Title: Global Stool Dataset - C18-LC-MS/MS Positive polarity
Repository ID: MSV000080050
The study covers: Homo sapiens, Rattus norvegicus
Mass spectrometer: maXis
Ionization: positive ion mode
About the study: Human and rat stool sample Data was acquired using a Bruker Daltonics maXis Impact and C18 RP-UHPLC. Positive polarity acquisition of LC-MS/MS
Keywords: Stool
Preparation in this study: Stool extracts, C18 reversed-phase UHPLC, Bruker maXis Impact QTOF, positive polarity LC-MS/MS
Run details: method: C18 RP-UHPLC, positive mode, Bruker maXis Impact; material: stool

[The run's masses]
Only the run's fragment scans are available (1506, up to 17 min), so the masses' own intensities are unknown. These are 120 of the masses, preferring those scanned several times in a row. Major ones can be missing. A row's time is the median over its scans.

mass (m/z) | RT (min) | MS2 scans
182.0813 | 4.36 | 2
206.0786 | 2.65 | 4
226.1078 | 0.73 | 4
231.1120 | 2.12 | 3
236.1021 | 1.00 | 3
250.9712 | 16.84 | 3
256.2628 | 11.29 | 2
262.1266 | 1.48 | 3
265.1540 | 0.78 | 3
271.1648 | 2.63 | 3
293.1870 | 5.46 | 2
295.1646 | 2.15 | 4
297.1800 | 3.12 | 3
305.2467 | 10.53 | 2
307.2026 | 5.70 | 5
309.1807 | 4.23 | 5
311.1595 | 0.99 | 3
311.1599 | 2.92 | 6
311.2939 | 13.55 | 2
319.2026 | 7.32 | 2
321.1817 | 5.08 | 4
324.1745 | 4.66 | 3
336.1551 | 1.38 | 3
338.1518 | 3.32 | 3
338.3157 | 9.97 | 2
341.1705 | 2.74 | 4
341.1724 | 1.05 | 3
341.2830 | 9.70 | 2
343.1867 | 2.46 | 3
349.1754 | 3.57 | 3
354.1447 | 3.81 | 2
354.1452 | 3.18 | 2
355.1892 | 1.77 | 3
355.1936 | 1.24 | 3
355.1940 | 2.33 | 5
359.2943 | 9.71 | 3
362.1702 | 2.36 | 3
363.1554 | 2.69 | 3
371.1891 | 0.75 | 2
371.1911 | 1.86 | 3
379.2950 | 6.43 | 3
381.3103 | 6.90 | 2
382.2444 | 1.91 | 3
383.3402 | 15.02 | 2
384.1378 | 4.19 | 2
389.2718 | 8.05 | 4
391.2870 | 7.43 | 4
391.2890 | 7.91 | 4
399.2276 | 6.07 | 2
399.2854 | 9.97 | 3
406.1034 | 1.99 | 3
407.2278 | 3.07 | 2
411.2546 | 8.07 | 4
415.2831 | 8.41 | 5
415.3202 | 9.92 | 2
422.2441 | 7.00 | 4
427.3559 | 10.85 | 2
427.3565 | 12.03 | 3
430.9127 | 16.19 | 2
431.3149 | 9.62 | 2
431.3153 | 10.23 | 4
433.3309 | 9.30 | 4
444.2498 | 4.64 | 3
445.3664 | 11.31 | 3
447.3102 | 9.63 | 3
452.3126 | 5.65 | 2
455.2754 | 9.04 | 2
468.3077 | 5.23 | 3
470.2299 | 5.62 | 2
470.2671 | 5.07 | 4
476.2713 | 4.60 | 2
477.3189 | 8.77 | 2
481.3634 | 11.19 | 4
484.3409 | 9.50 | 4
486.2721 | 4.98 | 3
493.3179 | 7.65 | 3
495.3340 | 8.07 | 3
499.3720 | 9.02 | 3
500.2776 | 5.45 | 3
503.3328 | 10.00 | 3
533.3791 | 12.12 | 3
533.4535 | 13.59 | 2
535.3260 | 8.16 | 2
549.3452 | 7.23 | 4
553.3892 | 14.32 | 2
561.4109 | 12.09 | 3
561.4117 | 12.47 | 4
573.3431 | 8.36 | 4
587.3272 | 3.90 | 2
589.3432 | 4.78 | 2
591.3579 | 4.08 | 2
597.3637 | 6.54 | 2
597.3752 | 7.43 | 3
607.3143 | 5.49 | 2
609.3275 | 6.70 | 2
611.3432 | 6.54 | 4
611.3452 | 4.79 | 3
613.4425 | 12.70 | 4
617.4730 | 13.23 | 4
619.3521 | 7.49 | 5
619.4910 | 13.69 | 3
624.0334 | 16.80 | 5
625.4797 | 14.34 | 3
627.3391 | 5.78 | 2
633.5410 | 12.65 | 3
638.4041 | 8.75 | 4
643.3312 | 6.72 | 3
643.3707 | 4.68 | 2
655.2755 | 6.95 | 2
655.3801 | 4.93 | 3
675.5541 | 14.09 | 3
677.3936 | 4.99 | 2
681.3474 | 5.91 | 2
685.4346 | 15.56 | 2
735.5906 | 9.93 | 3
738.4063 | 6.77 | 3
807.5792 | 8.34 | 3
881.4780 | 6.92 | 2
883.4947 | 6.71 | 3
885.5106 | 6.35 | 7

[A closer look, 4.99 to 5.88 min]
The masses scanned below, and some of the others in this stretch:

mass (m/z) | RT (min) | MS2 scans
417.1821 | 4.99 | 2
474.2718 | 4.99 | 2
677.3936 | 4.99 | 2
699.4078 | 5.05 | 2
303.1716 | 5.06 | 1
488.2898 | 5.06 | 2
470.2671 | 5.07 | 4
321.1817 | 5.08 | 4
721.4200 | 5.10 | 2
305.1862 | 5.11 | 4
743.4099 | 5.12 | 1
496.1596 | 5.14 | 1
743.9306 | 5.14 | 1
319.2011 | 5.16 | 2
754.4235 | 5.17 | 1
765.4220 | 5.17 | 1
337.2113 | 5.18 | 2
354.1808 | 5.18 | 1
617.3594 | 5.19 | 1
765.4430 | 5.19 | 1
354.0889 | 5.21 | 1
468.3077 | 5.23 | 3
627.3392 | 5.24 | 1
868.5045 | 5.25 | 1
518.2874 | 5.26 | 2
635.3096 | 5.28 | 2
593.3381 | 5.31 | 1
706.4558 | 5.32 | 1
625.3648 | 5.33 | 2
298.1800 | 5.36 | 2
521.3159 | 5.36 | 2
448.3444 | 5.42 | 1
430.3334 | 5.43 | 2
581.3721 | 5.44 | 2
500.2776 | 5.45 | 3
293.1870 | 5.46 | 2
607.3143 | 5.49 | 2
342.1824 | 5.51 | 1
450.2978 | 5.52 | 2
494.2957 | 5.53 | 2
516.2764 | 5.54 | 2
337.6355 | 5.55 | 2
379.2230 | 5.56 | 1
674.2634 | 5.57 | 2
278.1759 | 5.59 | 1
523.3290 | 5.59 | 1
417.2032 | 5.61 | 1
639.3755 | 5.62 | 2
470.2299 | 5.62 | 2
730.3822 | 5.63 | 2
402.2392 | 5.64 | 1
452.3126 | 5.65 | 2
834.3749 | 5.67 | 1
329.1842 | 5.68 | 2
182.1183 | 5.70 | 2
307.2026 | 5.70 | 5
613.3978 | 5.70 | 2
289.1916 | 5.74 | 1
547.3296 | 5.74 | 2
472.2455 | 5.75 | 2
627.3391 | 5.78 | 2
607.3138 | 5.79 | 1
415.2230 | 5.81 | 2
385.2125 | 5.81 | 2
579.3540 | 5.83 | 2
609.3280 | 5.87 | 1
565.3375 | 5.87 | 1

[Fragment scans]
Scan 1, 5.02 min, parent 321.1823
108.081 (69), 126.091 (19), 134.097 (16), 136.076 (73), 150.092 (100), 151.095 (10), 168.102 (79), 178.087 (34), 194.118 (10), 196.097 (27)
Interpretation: C17H25N2O4+; most likely C17H24N2O4 as [M+H]+. No structure assigned.
Peak assignments:
- 108.081 C7H10N+
- 126.091 C7H12NO+ loss of C10H13NO3
- 134.097 C9H12N+ loss of C8H13NO4
- 136.076 C8H10NO+ loss of C9H15NO3
- 150.092 C9H12NO+ loss of C8H13NO3
- 168.102 C9H14NO2+ loss of C8H11NO2
- 178.087 C10H12NO2+ loss of C7H13NO2
- 194.118 C11H16NO2+ loss of C6H9NO2
- 196.097 C10H14NO3+ loss of C7H11NO

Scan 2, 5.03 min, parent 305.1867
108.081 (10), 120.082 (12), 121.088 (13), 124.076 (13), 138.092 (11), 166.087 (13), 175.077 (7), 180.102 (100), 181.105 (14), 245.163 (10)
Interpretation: The ion is C17H25N2O3+.
Peak assignments:
- 108.081 C7H10N+ loss of C10H15NO3
- 120.082 C8H10N+ loss of C9H15NO3
- 124.076 C7H10NO+ loss of C10H15NO2
- 138.092 C8H12NO+ loss of C9H13NO2
- 166.087 C9H12NO2+ loss of C8H13NO
- 175.077 C11H11O2+ loss of C6H14N2O
- 245.163 C15H21N2O+ loss of C2H4O2

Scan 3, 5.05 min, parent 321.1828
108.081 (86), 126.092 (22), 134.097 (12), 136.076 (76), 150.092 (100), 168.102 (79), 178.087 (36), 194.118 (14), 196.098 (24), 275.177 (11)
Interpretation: C17H25N2O4+; most likely C17H24N2O4 as [M+H]+. No structure assigned.
Peak assignments:
- 108.081 C7H10N+
- 126.092 C7H12NO+ loss of C10H13NO3
- 134.097 C9H12N+ loss of C8H13NO4
- 136.076 C8H10NO+ loss of C9H15NO3
- 150.092 C9H12NO+ loss of C8H13NO3
- 168.102 C9H14NO2+ loss of C8H11NO2
- 178.087 C10H12NO2+ loss of C7H13NO2
- 194.118 C11H16NO2+ loss of C6H9NO2
- 196.098 C10H14NO3+ loss of C7H11NO
- 275.177 C16H23N2O2+ loss of CH2O2

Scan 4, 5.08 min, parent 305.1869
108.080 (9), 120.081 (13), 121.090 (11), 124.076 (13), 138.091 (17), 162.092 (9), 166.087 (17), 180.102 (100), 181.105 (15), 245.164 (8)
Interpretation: The ion is C17H25N2O3+.
Peak assignments:
- 108.080 C7H10N+ loss of C10H15NO3
- 120.081 C8H10N+ loss of C9H15NO3
- 124.076 C7H10NO+ loss of C10H15NO2
- 138.091 C8H12NO+ loss of C9H13NO2
- 162.092 C10H12NO+ loss of C7H13NO2
- 166.087 C9H12NO2+ loss of C8H13NO
- 245.164 C15H21N2O+ loss of C2H4O2

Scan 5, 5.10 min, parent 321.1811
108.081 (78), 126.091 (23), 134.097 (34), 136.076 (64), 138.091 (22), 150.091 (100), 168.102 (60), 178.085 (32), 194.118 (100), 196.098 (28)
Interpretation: The ion is C17H25N2O4+.
Peak assignments:
- 108.081 C7H10N+
- 126.091 C7H12NO+ loss of C10H13NO3
- 134.097 C9H12N+ loss of C8H13NO4
- 136.076 C8H10NO+ loss of C9H15NO3
- 138.091 C8H12NO+ loss of C9H13NO3
- 150.091 C9H12NO+ loss of C8H13NO3
- 168.102 C9H14NO2+ loss of C8H11NO2
- 178.085 C10H12NO2+ loss of C7H13NO2
- 194.118 C11H16NO2+ loss of C6H9NO2
- 196.098 C10H14NO3+ loss of C7H11NO

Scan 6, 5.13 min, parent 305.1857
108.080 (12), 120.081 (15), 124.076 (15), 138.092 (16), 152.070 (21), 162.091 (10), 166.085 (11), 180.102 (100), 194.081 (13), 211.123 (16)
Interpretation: Best ion formula, uncertain: C17H25N2O3+. This scan alone may not settle the call.
Peak assignments:
- 108.080 C7H10N+ loss of C10H15NO3
- 120.081 C8H10N+ loss of C9H15NO3
- 124.076 C7H10NO+ loss of C10H15NO2
- 138.092 C8H12NO+ loss of C9H13NO2
- 152.070 C8H10NO2+ loss of C9H15NO
- 162.091 C10H12NO+ loss of C7H13NO2
- 166.085 C9H12NO2+ loss of C8H13NO
- 194.081 C10H12NO3+ loss of C7H13N
- 211.123 C14H15N2+

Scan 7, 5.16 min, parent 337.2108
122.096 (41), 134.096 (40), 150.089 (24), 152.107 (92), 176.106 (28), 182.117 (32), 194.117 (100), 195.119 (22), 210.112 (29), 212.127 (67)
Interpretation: Best ion formula, uncertain: C18H29N2O4+.
Peak assignments:
- 122.096 C8H12N+
- 134.096 C9H12N+
- 152.107 C9H14NO+ loss of C9H15NO3
- 176.106 C11H14NO+ loss of C7H15NO3
- 182.117 C10H16NO2+ loss of C8H13NO2
- 194.117 C11H16NO2+ loss of C7H13NO2
- 210.112 C11H16NO3+ loss of C7H13NO
- 212.127 C11H18NO3+ loss of C7H11NO

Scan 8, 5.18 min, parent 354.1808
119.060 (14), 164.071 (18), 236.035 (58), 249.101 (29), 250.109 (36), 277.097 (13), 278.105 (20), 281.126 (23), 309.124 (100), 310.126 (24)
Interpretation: Best ion formula, uncertain: C20H24N3O3+.
Peak assignments:
- 119.060 C7H7N2+
- 164.071 C9H10NO2+ loss of C11H14N2O
- 249.101 C16H13N2O+ loss of C4H11NO2
- 277.097 C17H13N2O2+
- 281.126 C17H17N2O2+ loss of C3H7NO
- 309.124 C18H17N2O3+ loss of C2H7N

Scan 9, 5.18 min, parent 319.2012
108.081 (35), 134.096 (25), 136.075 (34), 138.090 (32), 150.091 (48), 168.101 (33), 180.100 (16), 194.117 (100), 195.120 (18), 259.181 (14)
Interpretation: Best ion formula, uncertain: C18H27N2O3+. Another ion of the same compound would help confirm this.
Peak assignments:
- 108.081 C7H10N+
- 134.096 C9H12N+ loss of C9H15NO3
- 136.075 C8H10NO+ loss of C10H17NO2
- 138.090 C8H12NO+ loss of C10H15NO2
- 150.091 C9H12NO+ loss of C9H15NO2
- 168.101 C9H14NO2+ loss of C9H13NO
- 194.117 C11H16NO2+ loss of C7H11NO
- 259.181 C16H23N2O+ loss of C2H4O2

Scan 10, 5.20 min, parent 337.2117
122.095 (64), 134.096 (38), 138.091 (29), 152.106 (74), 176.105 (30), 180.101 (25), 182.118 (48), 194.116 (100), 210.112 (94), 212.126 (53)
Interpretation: Best ion formula, uncertain: C18H29N2O4+.
Peak assignments:
- 122.095 C8H12N+
- 134.096 C9H12N+
- 138.091 C8H12NO+ loss of C10H17NO3
- 152.106 C9H14NO+ loss of C9H15NO3
- 182.118 C10H16NO2+ loss of C8H13NO2
- 194.116 C11H16NO2+ loss of C7H13NO2
- 210.112 C11H16NO3+ loss of C7H13NO
- 212.126 C11H18NO3+ loss of C7H11NO

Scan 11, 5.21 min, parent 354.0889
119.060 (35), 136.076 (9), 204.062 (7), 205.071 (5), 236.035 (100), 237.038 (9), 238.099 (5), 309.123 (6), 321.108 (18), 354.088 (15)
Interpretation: [M+H]+ of C16H14F3N3OS, probably Cc1c(OCC(F)(F)F)ccnc1CSc1nc2ccccc2[nH]1. Likely class: Benzimidazoles.
Structure candidates for C16H14F3N3OS [M+H]+, most likely first:
- Cc1c(OCC(F)(F)F)ccnc1CSc1nc2ccccc2[nH]1: 81%
- other: 19%
Peak assignments:
- 136.076 C8H10NO+
- 238.099 C14H12N3O+ loss of C2H3F3S
- 354.088 C16H15F3N3OS+ precursor

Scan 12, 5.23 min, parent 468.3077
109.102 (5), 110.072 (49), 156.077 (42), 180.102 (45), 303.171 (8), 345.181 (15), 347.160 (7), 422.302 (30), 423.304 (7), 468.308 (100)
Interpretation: Best ion formula, uncertain: C24H42N3O6+.
Peak assignments:
- 109.102 C8H13+
- 110.072 C5H8N3+
- 156.077 C6H10N3O2+
- 422.302 C23H40N3O4+ loss of CH2O2
- 468.308 C24H42N3O6+ precursor

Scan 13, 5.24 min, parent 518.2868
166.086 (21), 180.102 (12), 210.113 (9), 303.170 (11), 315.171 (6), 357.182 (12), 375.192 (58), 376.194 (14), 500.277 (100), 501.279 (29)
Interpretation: Neutral losses: H2O to 500.277. Formula candidates: C27H40N3O7+ 0.36. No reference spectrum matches.

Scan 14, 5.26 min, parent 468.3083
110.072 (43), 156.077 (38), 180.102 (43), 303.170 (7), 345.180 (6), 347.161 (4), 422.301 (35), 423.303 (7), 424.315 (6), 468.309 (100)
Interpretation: Best ion formula, uncertain: C24H42N3O6+.
Peak assignments:
- 110.072 C5H8N3+
- 156.077 C6H10N3O2+
- 422.301 C23H40N3O4+ loss of CH2O2
- 424.315 C23H42N3O4+ loss of CO2
- 468.309 C24H42N3O6+ precursor

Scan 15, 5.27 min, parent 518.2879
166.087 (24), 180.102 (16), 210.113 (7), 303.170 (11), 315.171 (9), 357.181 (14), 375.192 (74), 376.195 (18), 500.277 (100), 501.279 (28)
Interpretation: Neutral losses: H2O to 500.277. Formula candidates: C27H40N3O7+ 0.13. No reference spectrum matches.

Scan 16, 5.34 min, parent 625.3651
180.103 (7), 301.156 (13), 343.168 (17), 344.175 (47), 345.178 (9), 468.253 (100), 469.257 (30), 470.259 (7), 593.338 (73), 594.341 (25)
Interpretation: C34H49N4O7+; most likely C34H48N4O7 as [M+H]+. No structure assigned. This scan alone may not settle the call.
Peak assignments:
- 344.175 C22H22N3O+
- 468.253 C31H34NO3+

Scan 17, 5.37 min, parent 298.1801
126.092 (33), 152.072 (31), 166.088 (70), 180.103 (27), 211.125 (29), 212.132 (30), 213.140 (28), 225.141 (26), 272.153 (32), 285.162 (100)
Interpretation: No formula scored well. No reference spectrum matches.

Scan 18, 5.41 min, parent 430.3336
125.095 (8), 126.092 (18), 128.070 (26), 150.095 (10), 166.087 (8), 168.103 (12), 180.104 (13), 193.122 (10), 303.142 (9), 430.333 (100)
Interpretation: Best ion formula, uncertain: C27H44NO3+. This scan alone may not settle the call.

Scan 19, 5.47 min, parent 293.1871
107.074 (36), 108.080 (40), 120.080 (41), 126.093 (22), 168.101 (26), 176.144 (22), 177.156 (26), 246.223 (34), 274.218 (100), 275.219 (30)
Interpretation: Best ion formula, uncertain: C16H25N2O3+. This scan alone may not settle the call.

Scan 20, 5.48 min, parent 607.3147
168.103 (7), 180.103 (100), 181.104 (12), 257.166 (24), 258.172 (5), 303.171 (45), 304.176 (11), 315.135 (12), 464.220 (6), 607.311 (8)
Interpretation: C33H43N4O7+; most likely C33H42N4O7 as [M+H]+. No structure assigned. Likely class: Tetrapyrroles and derivatives.
Peak assignments:
- 168.103 C9H14NO2+
- 257.166 C16H21N2O+
- 607.311 C33H43N4O7+ precursor

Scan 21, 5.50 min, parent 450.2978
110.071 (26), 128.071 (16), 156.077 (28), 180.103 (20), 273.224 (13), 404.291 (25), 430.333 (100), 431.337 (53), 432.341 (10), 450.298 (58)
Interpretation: Neutral losses: CH2O2 to 404.291. No formula scored well. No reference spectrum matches.

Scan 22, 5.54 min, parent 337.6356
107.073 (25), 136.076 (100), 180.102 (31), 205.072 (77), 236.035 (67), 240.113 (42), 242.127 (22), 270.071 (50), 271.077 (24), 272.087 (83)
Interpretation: No formula scored well. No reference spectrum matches.

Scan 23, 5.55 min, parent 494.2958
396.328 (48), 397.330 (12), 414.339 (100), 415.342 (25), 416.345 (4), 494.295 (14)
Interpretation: C27H44NO5S+; most likely C27H43NO5S as [M+H]+. No structure assigned.
Peak assignments:
- 396.328 C27H42NO+ loss of H2O4S
- 414.339 C27H44NO2+ loss of SO3
- 494.295 C27H44NO5S+ precursor

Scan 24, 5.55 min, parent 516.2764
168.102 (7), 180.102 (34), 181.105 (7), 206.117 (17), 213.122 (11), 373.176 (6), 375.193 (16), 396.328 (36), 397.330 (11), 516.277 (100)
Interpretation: Comes out with scan 23, and together they fit one molecule, C27H43NO5S, as [M+H]+ there and [M+Na]+ here. So this ion is probably C27H43NNaO5S+.
Peak assignments:
- 168.102 C9H14NO2+
- 206.117 C12H16NO2+
- 375.193 C20H32NaO3S+ loss of C7H11NO2
- 516.277 C27H43NNaO5S+ precursor

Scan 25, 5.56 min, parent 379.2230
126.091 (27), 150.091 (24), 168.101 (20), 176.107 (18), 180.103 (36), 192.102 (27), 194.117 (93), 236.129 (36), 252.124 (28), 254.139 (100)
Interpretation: Formula candidates: C20H31N2O5+ 0.30. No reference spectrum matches.

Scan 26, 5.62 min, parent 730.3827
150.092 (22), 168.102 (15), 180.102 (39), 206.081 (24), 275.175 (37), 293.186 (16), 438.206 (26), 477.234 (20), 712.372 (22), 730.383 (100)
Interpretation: Neutral losses: H2O to 712.372. Formula candidates: C45H52N3O6+ 0.15. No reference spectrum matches.

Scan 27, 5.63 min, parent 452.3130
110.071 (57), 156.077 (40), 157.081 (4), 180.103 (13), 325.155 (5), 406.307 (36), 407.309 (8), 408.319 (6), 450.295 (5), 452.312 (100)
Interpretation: C24H42N3O5+; most likely C24H41N3O5 as [M+H]+. No structure assigned. Likely class: Carboxylic acids and derivatives.
Structure candidates for C24H41N3O5 [M+H]+, most likely first:
- O=C(O)CCCCCCCCCCCCCCCCC(=O)NC(Cc1cnc[nH]1)C(=O)O (in silico): 12%
- O=C(CCCCCCCC1OC1CCCCCCCCO)NC(Cc1cnc[nH]1)C(=O)O (in silico): 4%
- other: 84%
Peak assignments:
- 110.071 C5H8N3+
- 156.077 C6H10N3O2+
- 406.307 C23H40N3O3+ loss of CH2O2
- 408.319 C23H42N3O3+ loss of CO2
- 452.312 C24H42N3O5+ precursor

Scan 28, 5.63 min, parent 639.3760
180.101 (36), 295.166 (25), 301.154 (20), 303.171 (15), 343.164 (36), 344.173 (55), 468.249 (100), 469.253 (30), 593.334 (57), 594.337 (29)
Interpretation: C35H51N4O7+; most likely C35H50N4O7 as [M+H]+. No structure assigned. Likely class: Tetrapyrroles and derivatives. This scan alone may not settle the call.
Peak assignments:
- 295.166 C15H23N2O4+
- 301.154 C17H21N2O3+
- 343.164 C19H23N2O4+
- 468.249 C26H34N3O5+ loss of C9H17NO2
- 593.334 C33H45N4O6+ loss of C2H6O

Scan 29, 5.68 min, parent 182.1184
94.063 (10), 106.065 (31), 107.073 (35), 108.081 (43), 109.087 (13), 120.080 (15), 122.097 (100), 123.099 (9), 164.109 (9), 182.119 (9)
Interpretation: C10H16NO2+; most likely C10H15NO2 as [M+H]+. No structure assigned.
Peak assignments:
- 106.065 C7H8N+ loss of C3H8O2
- 108.081 C7H10N+ loss of C3H6O2
- 120.080 C8H10N+ loss of C2H6O2
- 122.097 C8H12N+ loss of C2H4O2
- 182.119 C10H16NO2+ precursor

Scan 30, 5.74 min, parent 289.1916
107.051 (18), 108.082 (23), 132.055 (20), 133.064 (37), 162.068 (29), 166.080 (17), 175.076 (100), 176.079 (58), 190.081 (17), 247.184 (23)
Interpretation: Best ion formula, uncertain: C17H25N2O2+. Much of the strong signal is not assigned to this ion.

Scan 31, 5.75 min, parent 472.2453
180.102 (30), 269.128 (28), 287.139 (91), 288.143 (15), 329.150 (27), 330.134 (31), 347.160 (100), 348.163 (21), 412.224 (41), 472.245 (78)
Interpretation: C25H34N3O6+; most likely C25H33N3O6 as [M+H]+. No structure assigned. Likely class: Tetrapyrroles and derivatives.
Peak assignments:
- 269.128 C16H17N2O2+
- 287.139 C16H19N2O3+ loss of C9H15NO3
- 330.134 C18H20NO5+ loss of C7H14N2O
- 347.160 C18H23N2O5+ loss of C7H11NO
- 412.224 C23H30N3O4+ loss of C2H4O2
- 472.245 C25H34N3O6+ precursor

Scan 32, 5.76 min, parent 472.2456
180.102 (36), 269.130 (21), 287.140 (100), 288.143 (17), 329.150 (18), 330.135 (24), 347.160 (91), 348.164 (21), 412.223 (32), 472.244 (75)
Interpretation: C25H34N3O6+; most likely C25H33N3O6 as [M+H]+. No structure assigned. Likely class: Tetrapyrroles and derivatives.
Peak assignments:
- 269.130 C16H17N2O2+
- 287.140 C16H19N2O3+ loss of C9H15NO3
- 330.135 C18H20NO5+ loss of C7H14N2O
- 412.223 C23H30N3O4+ loss of C2H4O2
- 472.244 C25H34N3O6+ precursor

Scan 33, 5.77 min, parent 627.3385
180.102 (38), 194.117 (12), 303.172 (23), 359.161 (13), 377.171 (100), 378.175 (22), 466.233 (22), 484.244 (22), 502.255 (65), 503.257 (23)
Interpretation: C33H47N4O8+; most likely C33H46N4O8 as [M+H]+. No structure assigned. Likely class: Tetrapyrroles and derivatives.
Peak assignments:
- 194.117 C11H16NO2+

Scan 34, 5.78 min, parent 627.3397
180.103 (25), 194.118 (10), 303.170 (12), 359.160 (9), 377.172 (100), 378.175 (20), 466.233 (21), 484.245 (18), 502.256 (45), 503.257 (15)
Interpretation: C33H47N4O8+; most likely C33H46N4O8 as [M+H]+. No structure assigned. Likely class: Tetrapyrroles and derivatives.
Peak assignments:
- 194.118 C11H16NO2+
- 303.170 C17H23N2O3+

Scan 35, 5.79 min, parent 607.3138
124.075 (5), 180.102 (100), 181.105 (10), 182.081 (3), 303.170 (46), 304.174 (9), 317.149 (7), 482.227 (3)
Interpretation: C33H43N4O7+; most likely C33H42N4O7 as [M+H]+. No structure assigned. Likely class: Tetrapyrroles and derivatives.
Peak assignments:
- 124.075 C7H10NO+
- 303.170 C17H23N2O3+
- 317.149 C17H21N2O4+

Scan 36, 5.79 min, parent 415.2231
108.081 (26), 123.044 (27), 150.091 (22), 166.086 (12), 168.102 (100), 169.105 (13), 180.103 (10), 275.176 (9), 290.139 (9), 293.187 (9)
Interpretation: The ion is C23H31N2O5+.
Peak assignments:
- 108.081 C7H10N+
- 123.044 C7H7O2+
- 150.091 C9H12NO+
- 166.086 C9H12NO2+
- 168.102 C9H14NO2+
- 275.176 C16H23N2O2+ loss of C7H8O3
- 290.139 C16H20NO4+ loss of C7H11NO

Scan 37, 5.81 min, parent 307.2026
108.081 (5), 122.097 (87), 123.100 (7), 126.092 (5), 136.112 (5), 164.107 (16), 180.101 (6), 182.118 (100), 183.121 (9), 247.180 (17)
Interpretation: Best ion formula, uncertain: C17H27N2O3+.
Peak assignments:
- 108.081 C7H10N+ loss of C10H17NO3
- 122.097 C8H12N+ loss of C9H15NO3
- 126.092 C7H12NO+ loss of C10H15NO2
- 136.112 C9H14N+ loss of C8H13NO3
- 164.107 C10H14NO+ loss of C7H13NO2
- 182.118 C10H16NO2+ loss of C7H11NO
- 247.180 C15H23N2O+ loss of C2H4O2

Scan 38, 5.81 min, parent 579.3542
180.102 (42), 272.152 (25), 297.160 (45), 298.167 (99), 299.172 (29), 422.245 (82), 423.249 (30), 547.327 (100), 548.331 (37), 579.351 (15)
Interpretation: Best ion formula, uncertain: C33H47N4O5+.
Peak assignments:
- 297.160 C18H21N2O2+
- 547.327 C32H43N4O4+ loss of CH4O
- 579.351 C33H47N4O5+ precursor

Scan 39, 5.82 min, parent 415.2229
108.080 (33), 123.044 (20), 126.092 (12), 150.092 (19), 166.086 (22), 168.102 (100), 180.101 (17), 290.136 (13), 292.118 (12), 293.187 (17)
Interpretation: The ion is C23H31N2O5+.
Peak assignments:
- 108.080 C7H10N+
- 123.044 C7H7O2+
- 126.092 C7H12NO+
- 150.092 C9H12NO+
- 166.086 C9H12NO2+
- 168.102 C9H14NO2+
- 290.136 C16H20NO4+ loss of C7H11NO
- 292.118 C15H18NO5+ loss of C8H13N

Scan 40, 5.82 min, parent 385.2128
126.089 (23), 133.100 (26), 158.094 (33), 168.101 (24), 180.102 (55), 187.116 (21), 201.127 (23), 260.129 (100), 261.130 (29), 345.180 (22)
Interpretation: Best ion formula, uncertain: C22H29N2O4+. This scan alone may not settle the call.
Peak assignments:
- 133.100 C10H13+
- 168.101 C9H14NO2+
- 201.127 C14H17O+ loss of C8H12N2O3
- 260.129 C15H18NO3+ loss of C7H11NO
- 345.180 C19H25N2O4+ loss of C3H4

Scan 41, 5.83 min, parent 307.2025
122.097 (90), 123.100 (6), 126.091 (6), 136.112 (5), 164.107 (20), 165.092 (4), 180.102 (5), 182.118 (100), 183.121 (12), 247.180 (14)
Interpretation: Best ion formula, uncertain: C17H27N2O3+.
Peak assignments:
- 122.097 C8H12N+ loss of C9H15NO3
- 126.091 C7H12NO+ loss of C10H15NO2
- 136.112 C9H14N+ loss of C8H13NO3
- 164.107 C10H14NO+ loss of C7H13NO2
- 182.118 C10H16NO2+ loss of C7H11NO
- 247.180 C15H23N2O+ loss of C2H4O2

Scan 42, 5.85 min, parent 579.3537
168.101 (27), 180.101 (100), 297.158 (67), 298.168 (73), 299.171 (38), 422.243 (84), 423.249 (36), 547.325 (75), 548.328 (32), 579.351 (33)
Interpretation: Best ion formula, uncertain: C33H47N4O5+.
Peak assignments:
- 168.101 C9H14NO2+
- 297.158 C18H21N2O2+
- 299.171 C13H23N4O4+
- 422.243 C25H32N3O3+ loss of C8H15NO2
- 423.249 C27H35O4+ loss of C6H12N4O
- 547.325 C32H43N4O4+ loss of CH4O
- 579.351 C33H47N4O5+ precursor

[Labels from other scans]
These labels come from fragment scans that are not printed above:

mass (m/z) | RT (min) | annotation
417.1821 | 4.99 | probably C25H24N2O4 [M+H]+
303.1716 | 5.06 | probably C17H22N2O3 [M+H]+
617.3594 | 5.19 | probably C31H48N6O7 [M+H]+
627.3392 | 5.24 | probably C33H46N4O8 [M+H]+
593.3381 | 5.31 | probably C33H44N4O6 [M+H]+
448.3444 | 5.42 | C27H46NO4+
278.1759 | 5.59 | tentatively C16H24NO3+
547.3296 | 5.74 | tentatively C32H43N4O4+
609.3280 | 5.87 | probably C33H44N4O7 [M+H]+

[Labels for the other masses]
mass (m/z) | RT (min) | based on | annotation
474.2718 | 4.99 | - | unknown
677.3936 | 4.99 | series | probably an ethoxylated polymer, in a series 44.026 Da apart in neutral mass
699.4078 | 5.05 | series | probably an ethoxylated polymer, in a series 44.026 Da apart in neutral mass
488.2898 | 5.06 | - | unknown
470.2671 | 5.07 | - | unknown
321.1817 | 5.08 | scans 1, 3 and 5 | probably C17H24N2O4 [M+H]+
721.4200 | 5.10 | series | probably an ethoxylated polymer, in a series 44.026 Da apart in neutral mass
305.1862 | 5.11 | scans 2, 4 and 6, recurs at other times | C17H25N2O3+ (perhaps background, or a peak's tail)
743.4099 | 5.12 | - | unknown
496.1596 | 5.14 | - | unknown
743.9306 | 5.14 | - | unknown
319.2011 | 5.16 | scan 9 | tentatively C18H27N2O3+
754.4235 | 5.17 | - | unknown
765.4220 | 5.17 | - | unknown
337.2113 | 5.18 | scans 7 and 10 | tentatively C18H29N2O4+
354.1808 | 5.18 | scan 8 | tentatively C20H24N3O3+
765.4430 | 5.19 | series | probably an ethoxylated polymer, in a series 44.026 Da apart in neutral mass
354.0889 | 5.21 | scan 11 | likely Cc1c(OCC(F)(F)F)ccnc1CSc1nc2ccccc2[nH]1, C16H14F3N3OS [M+H]+
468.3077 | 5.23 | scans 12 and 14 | tentatively C24H42N3O6+
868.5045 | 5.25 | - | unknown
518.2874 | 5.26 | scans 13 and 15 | unknown
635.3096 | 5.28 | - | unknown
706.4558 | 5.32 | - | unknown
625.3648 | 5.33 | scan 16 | probably C34H48N4O7 [M+H]+
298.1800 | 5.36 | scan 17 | unknown
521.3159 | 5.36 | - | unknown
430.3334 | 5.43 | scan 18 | tentatively C27H44NO3+
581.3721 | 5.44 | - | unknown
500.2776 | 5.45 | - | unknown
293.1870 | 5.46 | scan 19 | tentatively C16H25N2O3+
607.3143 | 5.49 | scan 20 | probably C33H42N4O7 [M+H]+
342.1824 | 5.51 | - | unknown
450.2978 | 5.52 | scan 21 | unknown
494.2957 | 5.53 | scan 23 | probably C27H43NO5S [M+H]+
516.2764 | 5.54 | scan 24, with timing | probably [M+Na]+ of the molecule that gives 494.2957 (C27H43NO5S)
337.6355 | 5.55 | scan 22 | unknown
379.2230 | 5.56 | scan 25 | unknown
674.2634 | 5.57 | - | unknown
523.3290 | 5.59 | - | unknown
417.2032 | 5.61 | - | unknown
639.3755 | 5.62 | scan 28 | probably C35H50N4O7 [M+H]+
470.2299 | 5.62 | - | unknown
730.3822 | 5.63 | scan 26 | unknown
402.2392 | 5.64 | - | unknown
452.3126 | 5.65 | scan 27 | probably C24H41N3O5 [M+H]+
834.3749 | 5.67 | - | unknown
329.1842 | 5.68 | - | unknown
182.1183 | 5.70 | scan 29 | probably C10H15NO2 [M+H]+
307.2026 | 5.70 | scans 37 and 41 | tentatively C17H27N2O3+
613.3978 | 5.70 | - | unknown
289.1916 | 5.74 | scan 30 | tentatively C17H25N2O2+ (the spectrum may be mixed)
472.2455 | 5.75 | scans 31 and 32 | probably C25H33N3O6 [M+H]+
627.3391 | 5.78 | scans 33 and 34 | probably C33H46N4O8 [M+H]+
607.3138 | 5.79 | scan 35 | probably C33H42N4O7 [M+H]+
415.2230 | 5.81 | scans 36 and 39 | C23H31N2O5+
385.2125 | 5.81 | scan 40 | tentatively C22H29N2O4+
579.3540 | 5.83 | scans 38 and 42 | tentatively C33H47N4O5+
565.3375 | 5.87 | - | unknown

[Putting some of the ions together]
- At 5.53 min, 2 masses probably come from one molecule, C27H43NO5S: 494.2957 [M+H]+ and 516.2764 [M+Na]+.